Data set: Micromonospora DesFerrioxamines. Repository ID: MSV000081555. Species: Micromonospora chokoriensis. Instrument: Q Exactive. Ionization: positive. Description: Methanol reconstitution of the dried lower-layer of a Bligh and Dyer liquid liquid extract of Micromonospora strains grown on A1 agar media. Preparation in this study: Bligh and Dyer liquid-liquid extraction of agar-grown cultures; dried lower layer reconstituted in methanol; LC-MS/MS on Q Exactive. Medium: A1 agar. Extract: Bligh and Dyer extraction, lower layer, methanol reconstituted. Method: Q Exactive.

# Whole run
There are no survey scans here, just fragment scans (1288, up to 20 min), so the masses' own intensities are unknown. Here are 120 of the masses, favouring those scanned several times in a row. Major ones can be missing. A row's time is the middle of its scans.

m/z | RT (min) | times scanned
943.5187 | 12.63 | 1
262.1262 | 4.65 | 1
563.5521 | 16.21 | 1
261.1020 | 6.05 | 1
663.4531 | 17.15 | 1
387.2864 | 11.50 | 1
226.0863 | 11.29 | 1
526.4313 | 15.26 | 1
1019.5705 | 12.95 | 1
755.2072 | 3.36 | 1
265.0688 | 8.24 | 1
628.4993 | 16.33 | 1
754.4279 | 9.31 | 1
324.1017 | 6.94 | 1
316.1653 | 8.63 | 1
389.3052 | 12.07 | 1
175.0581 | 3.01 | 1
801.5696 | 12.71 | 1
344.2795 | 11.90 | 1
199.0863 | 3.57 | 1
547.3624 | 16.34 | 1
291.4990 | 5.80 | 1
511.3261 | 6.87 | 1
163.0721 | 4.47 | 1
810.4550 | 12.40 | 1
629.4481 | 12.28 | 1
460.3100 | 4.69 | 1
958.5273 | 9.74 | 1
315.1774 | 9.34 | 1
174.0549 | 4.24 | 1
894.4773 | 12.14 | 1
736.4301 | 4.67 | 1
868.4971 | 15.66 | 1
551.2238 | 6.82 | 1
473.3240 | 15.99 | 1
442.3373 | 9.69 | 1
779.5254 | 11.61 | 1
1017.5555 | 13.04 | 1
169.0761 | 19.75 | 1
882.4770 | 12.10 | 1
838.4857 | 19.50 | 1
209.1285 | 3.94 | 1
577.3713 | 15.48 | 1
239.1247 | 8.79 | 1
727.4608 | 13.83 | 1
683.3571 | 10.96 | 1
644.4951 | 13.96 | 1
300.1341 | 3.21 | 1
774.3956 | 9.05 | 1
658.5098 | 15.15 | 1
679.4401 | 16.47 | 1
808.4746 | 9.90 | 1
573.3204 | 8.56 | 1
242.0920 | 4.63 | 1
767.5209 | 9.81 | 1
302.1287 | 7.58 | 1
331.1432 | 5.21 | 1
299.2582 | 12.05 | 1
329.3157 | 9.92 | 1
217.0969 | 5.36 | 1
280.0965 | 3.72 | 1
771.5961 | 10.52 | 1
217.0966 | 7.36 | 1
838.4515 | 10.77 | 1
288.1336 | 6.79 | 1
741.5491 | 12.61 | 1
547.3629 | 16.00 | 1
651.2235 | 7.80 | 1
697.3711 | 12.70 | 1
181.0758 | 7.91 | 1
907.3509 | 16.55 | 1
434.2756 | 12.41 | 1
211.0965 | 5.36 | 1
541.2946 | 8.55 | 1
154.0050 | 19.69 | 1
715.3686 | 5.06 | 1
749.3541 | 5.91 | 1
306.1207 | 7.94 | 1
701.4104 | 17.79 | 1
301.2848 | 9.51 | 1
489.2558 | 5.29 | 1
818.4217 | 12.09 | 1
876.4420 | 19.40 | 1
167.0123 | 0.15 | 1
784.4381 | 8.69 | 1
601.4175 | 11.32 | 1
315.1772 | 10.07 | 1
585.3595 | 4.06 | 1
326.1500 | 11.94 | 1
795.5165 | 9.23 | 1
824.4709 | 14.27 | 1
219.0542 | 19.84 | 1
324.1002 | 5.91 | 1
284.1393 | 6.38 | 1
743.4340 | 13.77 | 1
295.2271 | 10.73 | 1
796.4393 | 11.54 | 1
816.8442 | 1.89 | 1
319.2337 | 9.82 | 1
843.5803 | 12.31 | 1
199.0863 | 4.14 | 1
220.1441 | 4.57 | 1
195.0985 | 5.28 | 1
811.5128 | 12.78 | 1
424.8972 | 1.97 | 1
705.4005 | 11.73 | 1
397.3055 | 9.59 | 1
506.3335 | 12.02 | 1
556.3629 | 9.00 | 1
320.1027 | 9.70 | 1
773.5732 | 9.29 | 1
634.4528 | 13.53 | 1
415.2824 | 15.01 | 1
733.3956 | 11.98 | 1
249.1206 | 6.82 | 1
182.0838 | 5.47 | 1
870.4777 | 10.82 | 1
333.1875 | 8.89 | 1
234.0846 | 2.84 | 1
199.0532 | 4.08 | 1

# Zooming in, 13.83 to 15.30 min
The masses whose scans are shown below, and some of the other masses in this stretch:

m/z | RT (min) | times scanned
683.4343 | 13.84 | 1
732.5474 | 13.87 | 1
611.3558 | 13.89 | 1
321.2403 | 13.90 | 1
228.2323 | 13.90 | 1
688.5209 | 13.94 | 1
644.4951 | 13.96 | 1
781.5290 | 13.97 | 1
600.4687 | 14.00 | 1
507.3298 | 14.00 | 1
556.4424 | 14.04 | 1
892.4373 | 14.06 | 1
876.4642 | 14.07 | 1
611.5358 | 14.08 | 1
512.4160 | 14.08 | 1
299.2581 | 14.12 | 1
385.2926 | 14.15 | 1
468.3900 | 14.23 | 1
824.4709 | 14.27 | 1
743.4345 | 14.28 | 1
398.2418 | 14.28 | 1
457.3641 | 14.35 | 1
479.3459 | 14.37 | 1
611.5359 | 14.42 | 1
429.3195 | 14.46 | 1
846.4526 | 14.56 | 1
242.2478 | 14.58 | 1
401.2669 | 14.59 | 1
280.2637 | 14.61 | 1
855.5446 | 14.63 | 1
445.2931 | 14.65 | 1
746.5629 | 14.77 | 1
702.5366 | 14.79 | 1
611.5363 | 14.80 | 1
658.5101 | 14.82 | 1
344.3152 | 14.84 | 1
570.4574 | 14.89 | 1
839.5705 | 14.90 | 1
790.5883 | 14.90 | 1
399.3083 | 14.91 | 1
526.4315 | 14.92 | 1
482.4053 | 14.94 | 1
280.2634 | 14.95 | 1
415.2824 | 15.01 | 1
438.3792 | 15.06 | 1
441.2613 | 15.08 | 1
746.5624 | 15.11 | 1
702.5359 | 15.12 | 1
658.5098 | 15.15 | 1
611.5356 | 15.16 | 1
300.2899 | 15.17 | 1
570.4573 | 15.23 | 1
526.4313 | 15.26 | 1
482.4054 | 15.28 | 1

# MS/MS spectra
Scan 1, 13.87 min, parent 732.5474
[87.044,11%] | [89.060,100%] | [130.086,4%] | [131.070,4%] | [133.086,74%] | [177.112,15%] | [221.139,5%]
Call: [M+NH4]+ of C36H74O13; a weak lead is CCCCCCCCCCCCOCCOCCOCCOCCOCCOCCOCCOCCOCCOCCOCCOCCO or something close to it. Class: Organooxygen compounds.
Peak formulas, by exact mass:
- m/z 87.044 C4H7O2+
- m/z 89.060 C4H9O2+
- m/z 133.086 C6H13O3+
- m/z 177.112 C8H17O4+
- m/z 221.139 C10H21O5+

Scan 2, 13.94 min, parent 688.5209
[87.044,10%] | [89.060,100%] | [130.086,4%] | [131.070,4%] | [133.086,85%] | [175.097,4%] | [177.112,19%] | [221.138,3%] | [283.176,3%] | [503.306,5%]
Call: C34H74NO12+; most likely C34H70O12 as [M+NH4]+. No structure assigned.
Peak formulas, by exact mass:
- m/z 87.044 C4H7O2+
- m/z 89.060 C4H9O2+
- m/z 133.086 C6H13O3+
- m/z 177.112 C8H17O4+
- m/z 503.306 C22H47O12+
Ranked candidates for C34H70O12 [M+NH4]+:
- CCCCCCCCCCCCOCCOCCOCCOCCOCCOCCOCCOCCOCCOCCOCCO (36%)
- CCCCCCCCCCC(C)OCCOCCOCCOCCOCCOCCOCCOCCOCCOCCOCCO (in silico) (4%)
- other (60%)

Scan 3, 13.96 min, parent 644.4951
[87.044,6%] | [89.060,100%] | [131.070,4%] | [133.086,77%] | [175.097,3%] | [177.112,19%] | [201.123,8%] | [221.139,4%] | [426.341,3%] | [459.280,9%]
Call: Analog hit: Polidocanol | CCCCCCCCCCCCOCCOCCOCCOCCOCCOCCOCCOCCOCCO | [M+NH4]+ | delta +44.0262 | +C2H4O. Ion C32H70NO11+, neutral C32H66O11. Treat the relationship as a lead only.
Peak formulas, by exact mass:
- m/z 87.044 C4H7O2+
- m/z 89.060 C4H9O2+
- m/z 131.070 C6H11O3+
- m/z 133.086 C6H13O3+
- m/z 175.097 C8H15O4+
- m/z 177.112 C8H17O4+
- m/z 221.139 C10H21O5+
- m/z 459.280 C20H43O11+

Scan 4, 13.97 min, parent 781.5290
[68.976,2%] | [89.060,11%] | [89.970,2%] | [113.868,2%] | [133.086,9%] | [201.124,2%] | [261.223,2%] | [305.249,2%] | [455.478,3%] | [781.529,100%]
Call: Low-mass fragments fit 133.086 C6H13O3+, 89.060 C4H9O2+. Commonly read as 133.086 (polyethylene glycol unit), 89.060 (polyethylene glycol unit), though other structures fit. No confident formula. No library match.

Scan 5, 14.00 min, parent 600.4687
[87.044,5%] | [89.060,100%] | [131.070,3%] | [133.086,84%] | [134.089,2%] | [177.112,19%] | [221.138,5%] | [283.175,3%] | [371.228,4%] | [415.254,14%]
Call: [M+NH4]+ of C30H62O10; probably Polidocanol, CCCCCCCCCCCCOCCOCCOCCOCCOCCOCCOCCOCCOCCO or a near isomer. Class: Organooxygen compounds.
Peak formulas, by exact mass:
- m/z 87.044 C4H7O2+
- m/z 89.060 C4H9O2+
- m/z 133.086 C6H13O3+
- m/z 177.112 C8H17O4+
- m/z 221.138 C10H21O5+
- m/z 415.254 C18H39O10+

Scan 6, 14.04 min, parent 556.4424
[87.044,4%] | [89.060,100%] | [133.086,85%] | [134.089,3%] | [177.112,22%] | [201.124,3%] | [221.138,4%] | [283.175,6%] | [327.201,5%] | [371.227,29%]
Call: [M+NH4]+ of C28H58O9; probably Octaethylene glycol monododecyl ether, CCCCCCCCCCCCOCCOCCOCCOCCOCCOCCOCCOCCO or a near isomer.
Peak formulas, by exact mass:
- m/z 89.060 C4H9O2+
- m/z 133.086 C6H13O3+
- m/z 177.112 C8H17O4+
- m/z 283.175 C12H27O7+
- m/z 327.201 C14H31O8+
- m/z 371.227 C16H35O9+

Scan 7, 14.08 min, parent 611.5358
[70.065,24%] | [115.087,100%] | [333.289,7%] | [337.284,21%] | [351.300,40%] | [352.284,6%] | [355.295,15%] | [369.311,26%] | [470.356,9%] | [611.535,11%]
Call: C36H71N2O5+; most likely C36H70N2O5 as [M+H]+. No structure assigned. Class: Carboxylic acids and derivatives.
Peak formulas, by exact mass:
- m/z 70.065 C4H8N+
- m/z 115.087 C5H11N2O+
- m/z 333.289 C21H37N2O+
- m/z 337.284 C20H37N2O2+
- m/z 351.300 C21H39N2O2+
- m/z 352.284 C21H38NO3+
- m/z 355.295 C20H39N2O3+
- m/z 369.311 C21H41N2O3+
- m/z 611.535 C36H71N2O5+ (precursor)
Ranked candidates for C36H70N2O5 [M+H]+:
- CCCCCCCCCCCCCC(CC(=O)NC(CCCN)C(=O)O)OC(=O)CCCCCCCCCCCC(C)C (in silico) (8%)
- CCCCCCCCCCCCCCC(=O)OC(CCCCCCCCCCCCC)CC(=O)NC(CCCN)C(=O)O (in silico) (3%)
- CC(C)CCCCCCCCCCCC(=O)OC(CCCCCCCCCCC(C)C)CC(=O)NC(CCCN)C(=O)O (in silico) (3%)
- other (86%)

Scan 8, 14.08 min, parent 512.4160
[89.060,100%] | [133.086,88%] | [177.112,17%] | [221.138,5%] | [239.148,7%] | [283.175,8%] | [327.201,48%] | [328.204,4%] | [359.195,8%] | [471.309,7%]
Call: C26H58NO8+; most likely C26H54O8 as [M+NH4]+. No structure assigned.
Peak formulas, by exact mass:
- m/z 89.060 C4H9O2+
- m/z 133.086 C6H13O3+
- m/z 177.112 C8H17O4+
- m/z 221.138 C10H21O5+
- m/z 239.148 C10H23O6+
- m/z 283.175 C12H27O7+
- m/z 327.201 C14H31O8+

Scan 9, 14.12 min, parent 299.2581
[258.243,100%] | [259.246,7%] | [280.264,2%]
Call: Tentative composition C18H35O3+. The call may need more than this one scan. Some main peaks are unassigned, so the spectrum may be mixed.

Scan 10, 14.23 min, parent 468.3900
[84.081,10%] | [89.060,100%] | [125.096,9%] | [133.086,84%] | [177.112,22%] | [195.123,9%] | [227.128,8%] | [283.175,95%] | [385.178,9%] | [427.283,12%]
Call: C24H54NO7+; most likely C24H50O7 as [M+NH4]+. No structure assigned.
Peak formulas, by exact mass:
- m/z 125.096 C8H13O+
- m/z 195.123 C8H19O5+
- m/z 227.128 C12H19O4+
- m/z 283.175 C12H27O7+
Ranked candidates for C24H50O7 [M+NH4]+:
- Hexaethylene glycol monododecyl ether, CCCCCCCCCCCCOCCOCCOCCOCCOCCOCCO (38%)
- CCCCCCCCCCC(C)OCCOCCOCCOCCOCCOCCO (in silico) (5%)
- other (57%)

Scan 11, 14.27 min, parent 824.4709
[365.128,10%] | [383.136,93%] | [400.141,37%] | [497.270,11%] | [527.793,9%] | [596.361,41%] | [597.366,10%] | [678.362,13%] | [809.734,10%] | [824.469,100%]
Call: No confident formula. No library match.

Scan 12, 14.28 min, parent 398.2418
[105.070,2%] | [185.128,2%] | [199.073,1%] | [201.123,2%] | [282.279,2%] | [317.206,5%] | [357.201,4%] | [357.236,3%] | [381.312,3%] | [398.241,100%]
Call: Low-mass fragments fit 105.070 C8H9+. No confident formula. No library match.

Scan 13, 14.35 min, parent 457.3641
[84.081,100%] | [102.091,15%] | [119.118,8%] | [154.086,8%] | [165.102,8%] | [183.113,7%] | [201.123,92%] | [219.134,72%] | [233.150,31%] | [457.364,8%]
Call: C25H49N2O5+; most likely C25H48N2O5 as [M+H]+. No structure assigned.
Peak formulas, by exact mass:
- m/z 84.081 C5H10N+
- m/z 102.091 C5H12NO+
- m/z 119.118 C5H15N2O+
- m/z 154.086 C8H12NO2+
- m/z 165.102 C9H13N2O+
- m/z 183.113 C9H15N2O2+
- m/z 201.123 C9H17N2O3+
- m/z 219.134 C9H19N2O4+
- m/z 233.150 C10H21N2O4+
- m/z 457.364 C25H49N2O5+ (precursor)

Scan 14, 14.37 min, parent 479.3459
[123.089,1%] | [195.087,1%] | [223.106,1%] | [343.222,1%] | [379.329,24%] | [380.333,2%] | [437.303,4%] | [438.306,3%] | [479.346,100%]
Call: Comes out with scan 13, and the two masses fit one molecule, C25H48N2O5, as [M+H]+ there and [M+Na]+ here. So this ion is probably C25H48N2NaO5+.
Peak formulas, by exact mass:
- m/z 123.089 C5H12N2Na+
- m/z 379.329 C21H44N2NaO2+
- m/z 479.346 C25H48N2NaO5+ (precursor)

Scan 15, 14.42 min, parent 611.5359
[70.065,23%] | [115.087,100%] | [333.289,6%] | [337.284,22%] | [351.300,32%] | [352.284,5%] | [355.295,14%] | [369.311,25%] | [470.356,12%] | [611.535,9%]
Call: C36H71N2O5+; most likely C36H70N2O5 as [M+H]+. No structure assigned.
Peak formulas, by exact mass:
- m/z 70.065 C4H8N+
- m/z 115.087 C5H11N2O+
- m/z 333.289 C21H37N2O+
- m/z 337.284 C20H37N2O2+
- m/z 351.300 C21H39N2O2+
- m/z 352.284 C21H38NO3+
- m/z 355.295 C20H39N2O3+
- m/z 369.311 C21H41N2O3+
- m/z 611.535 C36H71N2O5+ (precursor)
Ranked candidates for C36H70N2O5 [M+H]+:
- CCCCCCCCCCCCCC(CC(=O)NC(CCCN)C(=O)O)OC(=O)CCCCCCCCCCCC(C)C (in silico) (8%)
- CCCCCCCCCCCCCCC(=O)OC(CCCCCCCCCCCCC)CC(=O)NC(CCCN)C(=O)O (in silico) (3%)
- CC(C)CCCCCCCCCCCC(=O)OC(CCCCCCCCCCC(C)C)CC(=O)NC(CCCN)C(=O)O (in silico) (3%)
- other (86%)

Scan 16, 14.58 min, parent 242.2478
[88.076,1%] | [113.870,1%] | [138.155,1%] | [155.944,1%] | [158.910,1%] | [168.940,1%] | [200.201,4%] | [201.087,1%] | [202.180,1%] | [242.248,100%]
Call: Tentative composition C15H32NO+.

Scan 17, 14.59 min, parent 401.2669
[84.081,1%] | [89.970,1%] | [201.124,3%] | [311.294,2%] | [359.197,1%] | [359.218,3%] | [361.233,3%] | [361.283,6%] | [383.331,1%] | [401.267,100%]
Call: Low-mass fragments fit 84.081 C5H10N+. No confident formula. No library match.

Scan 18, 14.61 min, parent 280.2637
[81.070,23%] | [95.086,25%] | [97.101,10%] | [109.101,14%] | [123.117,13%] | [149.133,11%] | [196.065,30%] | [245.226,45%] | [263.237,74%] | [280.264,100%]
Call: A weak lead: FA 18:2 amide, C18H33NO, [M+H]+.
Peak formulas, by exact mass:
- m/z 81.070 C6H9+
- m/z 95.086 C7H11+
- m/z 97.101 C7H13+
- m/z 109.101 C8H13+
- m/z 123.117 C9H15+
- m/z 149.133 C11H17+
- m/z 245.226 C18H29+ (H2O + NH3 lost)
- m/z 263.237 C18H31O+ (NH3 lost)
- m/z 280.264 C18H34NO+ (precursor)

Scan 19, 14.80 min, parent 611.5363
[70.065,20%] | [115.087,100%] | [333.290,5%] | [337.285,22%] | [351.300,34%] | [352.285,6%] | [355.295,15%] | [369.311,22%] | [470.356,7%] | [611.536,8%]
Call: C36H71N2O5+; most likely C36H70N2O5 as [M+H]+. No structure assigned. Class: Carboxylic acids and derivatives.
Peak formulas, by exact mass:
- m/z 70.065 C4H8N+
- m/z 115.087 C5H11N2O+
- m/z 333.290 C21H37N2O+
- m/z 337.285 C20H37N2O2+
- m/z 351.300 C21H39N2O2+
- m/z 352.285 C21H38NO3+
- m/z 355.295 C20H39N2O3+
- m/z 369.311 C21H41N2O3+
- m/z 611.536 C36H71N2O5+ (precursor)
Ranked candidates for C36H70N2O5 [M+H]+:
- CCCCCCCCCCCCCCCC(=O)OC(CCCCCCC)CCCCCCC(=O)NC(CCCN)C(=O)O (9%)
- CCCCCCCCCCCCCC(CC(=O)NC(CCCN)C(=O)O)OC(=O)CCCCCCCCCCCC(C)C (in silico) (4%)
- other (87%)

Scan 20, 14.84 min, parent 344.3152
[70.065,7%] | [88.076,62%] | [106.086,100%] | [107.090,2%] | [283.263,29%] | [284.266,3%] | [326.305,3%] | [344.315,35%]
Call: [M+H]+ of C20H41NO3; probably N,N-bis(2-hydroxyethyl)hexadecanamide, CCCCCCCCCCCCCCCC(=O)N(CCO)CCO or a near isomer.
Peak formulas, by exact mass:
- m/z 70.065 C4H8N+
- m/z 88.076 C4H10NO+
- m/z 106.086 C4H12NO2+
- m/z 283.263 C18H35O2+ (C2H7NO lost)
- m/z 344.315 C20H42NO3+ (precursor)

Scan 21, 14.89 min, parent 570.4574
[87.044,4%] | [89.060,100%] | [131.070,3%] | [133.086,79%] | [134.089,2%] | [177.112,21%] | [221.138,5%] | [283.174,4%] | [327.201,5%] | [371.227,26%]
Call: C29H64NO9+; most likely C29H60O9 as [M+NH4]+. No structure assigned.
Peak formulas, by exact mass:
- m/z 89.060 C4H9O2+
- m/z 133.086 C6H13O3+
- m/z 177.112 C8H17O4+
- m/z 221.138 C10H21O5+
- m/z 283.174 C12H27O7+
- m/z 327.201 C14H31O8+
- m/z 371.227 C16H35O9+
Ranked candidates for C29H60O9 [M+NH4]+:
- CCCCCCCCCCCC(C)OCCOCCOCCOCCOCCOCCOCCOCCO (26%)
- CCCCCCCCCCCCCOCCOCCOCCOCCOCCOCCOCCOCCO (14%)
- CCCCCCCCCCC(CC)OCCOCCOCCOCCOCCOCCOCCOCCO (in silico) (4%)
- CCCCCCC(CCCCCC)OCCOCCOCCOCCOCCOCCOCCOCCO (in silico) (3%)
- other (53%)

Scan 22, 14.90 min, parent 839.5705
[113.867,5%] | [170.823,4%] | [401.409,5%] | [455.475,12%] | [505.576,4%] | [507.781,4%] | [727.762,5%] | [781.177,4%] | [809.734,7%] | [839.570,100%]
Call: Tentative composition C41H84NaO15+. Another ion of the same compound would help confirm this.

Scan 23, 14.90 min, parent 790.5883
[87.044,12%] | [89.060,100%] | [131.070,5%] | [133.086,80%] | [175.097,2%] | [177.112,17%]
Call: Tentative composition C39H84NO14+.
Peak formulas, by exact mass:
- m/z 87.044 C4H7O2+
- m/z 89.060 C4H9O2+
- m/z 131.070 C6H11O3+
- m/z 133.086 C6H13O3+
- m/z 177.112 C8H17O4+
Ranked candidates for C39H80O14 [M+NH4]+:
- CCCCCCCCCCCCCOCCOCCOCCOCCOCCOCCOCCOCCOCCOCCOCCOCCOCCO (47%)
- other (53%)

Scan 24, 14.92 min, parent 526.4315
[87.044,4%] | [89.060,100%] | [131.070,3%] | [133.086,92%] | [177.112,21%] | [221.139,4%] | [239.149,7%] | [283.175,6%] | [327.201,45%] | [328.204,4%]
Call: C27H60NO8+; most likely C27H56O8 as [M+NH4]+. No structure assigned.
Peak formulas, by exact mass:
- m/z 87.044 C4H7O2+
- m/z 239.149 C10H23O6+
- m/z 283.175 C12H27O7+
- m/z 327.201 C14H31O8+
Ranked candidates for C27H56O8 [M+NH4]+:
- CCCCCCCCCCCCCOCCOCCOCCOCCOCCOCCOCCO (19%)
- CCCCCCCCCCCC(C)OCCOCCOCCOCCOCCOCCOCCO (in silico) (10%)
- other (71%)

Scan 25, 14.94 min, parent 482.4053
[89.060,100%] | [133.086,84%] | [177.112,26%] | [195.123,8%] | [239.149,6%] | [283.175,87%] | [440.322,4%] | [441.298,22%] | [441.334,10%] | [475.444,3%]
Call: C25H56NO7+; most likely C25H52O7 as [M+NH4]+. No structure assigned.
Peak formulas, by exact mass:
- m/z 195.123 C8H19O5+
- m/z 239.149 C10H23O6+
- m/z 283.175 C12H27O7+
Ranked candidates for C25H52O7 [M+NH4]+:
- CCCCCCCCCCCCCOCCOCCOCCOCCOCCOCCO (27%)
- CCCCCCCCCCCC(C)OCCOCCOCCOCCOCCOCCO (in silico) (8%)
- other (65%)

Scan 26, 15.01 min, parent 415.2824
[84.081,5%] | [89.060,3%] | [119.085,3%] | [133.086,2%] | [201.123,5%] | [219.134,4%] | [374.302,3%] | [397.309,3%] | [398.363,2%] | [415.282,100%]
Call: Low-mass fragments fit 133.086 C6H13O3+, 119.085 C9H11+, 89.060 C4H9O2+, 84.081 C5H10N+. Commonly read as 133.086 (polyethylene glycol unit), 89.060 (polyethylene glycol unit), 84.081 (lysine or pipecolate immonium), though other structures fit. No confident formula. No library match.

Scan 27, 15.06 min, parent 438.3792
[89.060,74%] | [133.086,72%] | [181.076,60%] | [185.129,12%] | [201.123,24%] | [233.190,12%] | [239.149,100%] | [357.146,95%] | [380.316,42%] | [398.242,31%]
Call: Tentative composition C23H52NO6+.
Peak formulas, by exact mass:
- m/z 233.190 C16H25O+
- m/z 239.149 C10H23O6+

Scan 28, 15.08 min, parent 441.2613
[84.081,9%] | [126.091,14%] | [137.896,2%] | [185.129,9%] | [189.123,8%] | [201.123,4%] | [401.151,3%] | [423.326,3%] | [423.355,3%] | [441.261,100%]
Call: Low-mass fragments fit 84.081 C5H10N+. Commonly read as 84.081 (lysine or pipecolate immonium), though other structures fit. No confident formula. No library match.

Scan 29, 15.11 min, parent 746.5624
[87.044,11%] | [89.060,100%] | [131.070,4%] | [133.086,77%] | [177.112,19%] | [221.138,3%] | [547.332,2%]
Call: C37H80NO13+; most likely C37H76O13 as [M+NH4]+. No structure assigned.
Peak formulas, by exact mass:
- m/z 87.044 C4H7O2+
- m/z 89.060 C4H9O2+
- m/z 133.086 C6H13O3+
- m/z 177.112 C8H17O4+
Ranked candidates for C37H76O13 [M+NH4]+:
- CCCCCCCCCCCCCOCCOCCOCCOCCOCCOCCOCCOCCOCCOCCOCCOCCO (46%)
- CC(C)CCCCCCCCCCOCCOCCOCCOCCOCCOCCOCCOCCOCCOCCOCCOCCO (4%)
- other (50%)

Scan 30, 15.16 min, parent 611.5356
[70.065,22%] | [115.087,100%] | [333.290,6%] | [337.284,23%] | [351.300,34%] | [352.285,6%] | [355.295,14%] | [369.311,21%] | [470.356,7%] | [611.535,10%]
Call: C36H71N2O5+; most likely C36H70N2O5 as [M+H]+. No structure assigned.
Peak formulas, by exact mass:
- m/z 70.065 C4H8N+
- m/z 115.087 C5H11N2O+
- m/z 333.290 C21H37N2O+
- m/z 337.284 C20H37N2O2+
- m/z 351.300 C21H39N2O2+
- m/z 352.285 C21H38NO3+
- m/z 355.295 C20H39N2O3+
- m/z 369.311 C21H41N2O3+
- m/z 611.535 C36H71N2O5+ (precursor)
Ranked candidates for C36H70N2O5 [M+H]+:
- CCCCCCCCCCCCCCCC(=O)OC(CCCCCCC)CCCCCCC(=O)NC(CCCN)C(=O)O (9%)
- CCCCCCCCCCCCCC(CC(=O)NC(CCCN)C(=O)O)OC(=O)CCCCCCCCCCCC(C)C (in silico) (4%)
- other (87%)

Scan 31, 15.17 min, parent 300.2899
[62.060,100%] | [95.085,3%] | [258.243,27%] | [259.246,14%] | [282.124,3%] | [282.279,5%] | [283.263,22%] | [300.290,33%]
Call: Fragments are those of a N-acylethanolamine. Mass fits NAE 16:0, C18H37NO2, as [M+H]+.
Peak formulas, by exact mass:
- m/z 62.060 C2H8NO+
- m/z 258.243 C15H32NO2+ (C3H6 lost)
- m/z 282.279 C18H36NO+ (H2O lost)
- m/z 283.263 C18H35O2+ (NH3 lost)
- m/z 300.290 C18H38NO2+ (precursor)

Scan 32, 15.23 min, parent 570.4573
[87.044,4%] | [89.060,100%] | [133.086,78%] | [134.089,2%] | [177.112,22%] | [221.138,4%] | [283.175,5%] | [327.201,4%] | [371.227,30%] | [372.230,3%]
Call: C29H64NO9+; most likely C29H60O9 as [M+NH4]+. No structure assigned. Class: Organooxygen compounds.
Peak formulas, by exact mass:
- m/z 87.044 C4H7O2+
- m/z 89.060 C4H9O2+
- m/z 133.086 C6H13O3+
- m/z 177.112 C8H17O4+
- m/z 283.175 C12H27O7+
- m/z 327.201 C14H31O8+
- m/z 371.227 C16H35O9+
Ranked candidates for C29H60O9 [M+NH4]+:
- CCCCCCCCCCCC(C)OCCOCCOCCOCCOCCOCCOCCOCCO (26%)
- CCCCCCCCCCCCCOCCOCCOCCOCCOCCOCCOCCOCCO (14%)
- CCCCCCCCCCC(CC)OCCOCCOCCOCCOCCOCCOCCOCCO (in silico) (4%)
- CCCCCCC(CCCCCC)OCCOCCOCCOCCOCCOCCOCCOCCO (in silico) (3%)
- other (53%)

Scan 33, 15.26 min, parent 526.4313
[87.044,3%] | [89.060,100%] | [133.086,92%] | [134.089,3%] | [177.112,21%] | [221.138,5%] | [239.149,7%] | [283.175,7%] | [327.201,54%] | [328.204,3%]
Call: C27H60NO8+; most likely C27H56O8 as [M+NH4]+. No structure assigned.
Peak formulas, by exact mass:
- m/z 239.149 C10H23O6+
- m/z 283.175 C12H27O7+
- m/z 327.201 C14H31O8+
Ranked candidates for C27H56O8 [M+NH4]+:
- CCCCCCCCCCCCCOCCOCCOCCOCCOCCOCCOCCO (19%)
- CCCCCCCCCCCC(C)OCCOCCOCCOCCOCCOCCOCCO (in silico) (10%)
- other (71%)

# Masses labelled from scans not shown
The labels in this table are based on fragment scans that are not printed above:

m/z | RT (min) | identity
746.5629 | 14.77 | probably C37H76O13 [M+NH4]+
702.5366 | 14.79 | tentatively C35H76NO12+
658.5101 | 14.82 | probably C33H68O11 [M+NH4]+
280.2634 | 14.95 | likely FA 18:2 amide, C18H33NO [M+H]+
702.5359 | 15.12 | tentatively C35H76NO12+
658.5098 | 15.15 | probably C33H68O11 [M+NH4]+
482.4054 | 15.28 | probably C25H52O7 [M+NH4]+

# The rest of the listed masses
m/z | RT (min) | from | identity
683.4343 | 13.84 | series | likely an ethoxylated polymer, one of a series with steps of C2H4O
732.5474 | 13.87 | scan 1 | tentatively CCCCCCCCCCCCOCCOCCOCCOCCOCCOCCOCCOCCOCCOCCOCCOCCO or an isomer, C36H74O13 [M+NH4]+, usually a lab contaminant
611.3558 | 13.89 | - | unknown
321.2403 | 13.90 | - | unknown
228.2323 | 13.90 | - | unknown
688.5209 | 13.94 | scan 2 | probably C34H70O12 [M+NH4]+, in a PEG-type series, so probably a contaminant
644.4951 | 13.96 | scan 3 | probably C32H66O11 [M+NH4]+, in a PEG-type series, so probably a contaminant
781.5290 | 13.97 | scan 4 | unknown
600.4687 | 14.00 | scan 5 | likely Polidocanol or an isomer, C30H62O10 [M+NH4]+, usually a lab contaminant
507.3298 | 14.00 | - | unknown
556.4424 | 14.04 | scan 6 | likely Octaethylene glycol monododecyl ether or an isomer, C28H58O9 [M+NH4]+, usually a lab contaminant
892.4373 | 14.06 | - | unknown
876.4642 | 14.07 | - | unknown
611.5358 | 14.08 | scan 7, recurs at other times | probably C36H70N2O5 [M+H]+ (perhaps background, or a peak's tail)
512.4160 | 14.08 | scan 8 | probably C26H54O8 [M+NH4]+, in a PEG-type series, so probably a contaminant
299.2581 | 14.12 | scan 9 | tentatively C18H35O3+ (the spectrum may be mixed)
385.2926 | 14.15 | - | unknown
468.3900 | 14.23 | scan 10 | probably C24H50O7 [M+NH4]+, in a PEG-type series, so probably a contaminant
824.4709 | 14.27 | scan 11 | unknown
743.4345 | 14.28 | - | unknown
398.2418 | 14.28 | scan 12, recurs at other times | unknown (perhaps background, or a peak's tail)
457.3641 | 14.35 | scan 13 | probably C25H48N2O5 [M+H]+
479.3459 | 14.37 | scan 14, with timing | probably [M+Na]+ of the molecule that gives 457.3641 (C25H48N2O5)
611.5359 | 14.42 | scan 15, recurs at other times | probably C36H70N2O5 [M+H]+ (perhaps background, or a peak's tail)
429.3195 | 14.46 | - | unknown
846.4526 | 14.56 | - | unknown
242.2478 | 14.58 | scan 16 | tentatively C15H32NO+
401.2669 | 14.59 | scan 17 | unknown
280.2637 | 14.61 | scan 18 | tentatively FA 18:2 amide, C18H33NO [M+H]+
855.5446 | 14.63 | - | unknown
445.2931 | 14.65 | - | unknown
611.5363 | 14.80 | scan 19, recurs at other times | probably C36H70N2O5 [M+H]+ (perhaps background, or a peak's tail)
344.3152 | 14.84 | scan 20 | likely N,N-bis(2-hydroxyethyl)hexadecanamide or an isomer, C20H41NO3 [M+H]+, usually a lab contaminant
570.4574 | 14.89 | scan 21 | probably C29H60O9 [M+NH4]+
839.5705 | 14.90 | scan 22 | tentatively C41H84NaO15+
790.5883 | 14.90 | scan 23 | tentatively C39H84NO14+
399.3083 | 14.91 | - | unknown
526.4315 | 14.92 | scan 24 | probably C27H56O8 [M+NH4]+
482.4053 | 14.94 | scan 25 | probably C25H52O7 [M+NH4]+
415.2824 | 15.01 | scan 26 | unknown
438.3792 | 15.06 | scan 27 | tentatively C23H52NO6+
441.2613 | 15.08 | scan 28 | unknown
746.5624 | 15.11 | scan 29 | probably C37H76O13 [M+NH4]+
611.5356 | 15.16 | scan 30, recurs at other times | probably C36H70N2O5 [M+H]+ (perhaps background, or a peak's tail)
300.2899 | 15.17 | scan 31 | NAE 16:0, C18H37NO2 [M+H]+
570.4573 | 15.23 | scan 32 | probably C29H60O9 [M+NH4]+
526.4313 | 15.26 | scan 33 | probably C27H56O8 [M+NH4]+

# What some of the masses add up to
- At 14.35 min, 2 masses probably come from one molecule, C25H48N2O5: 457.3641 [M+H]+ and 479.3459 [M+Na]+.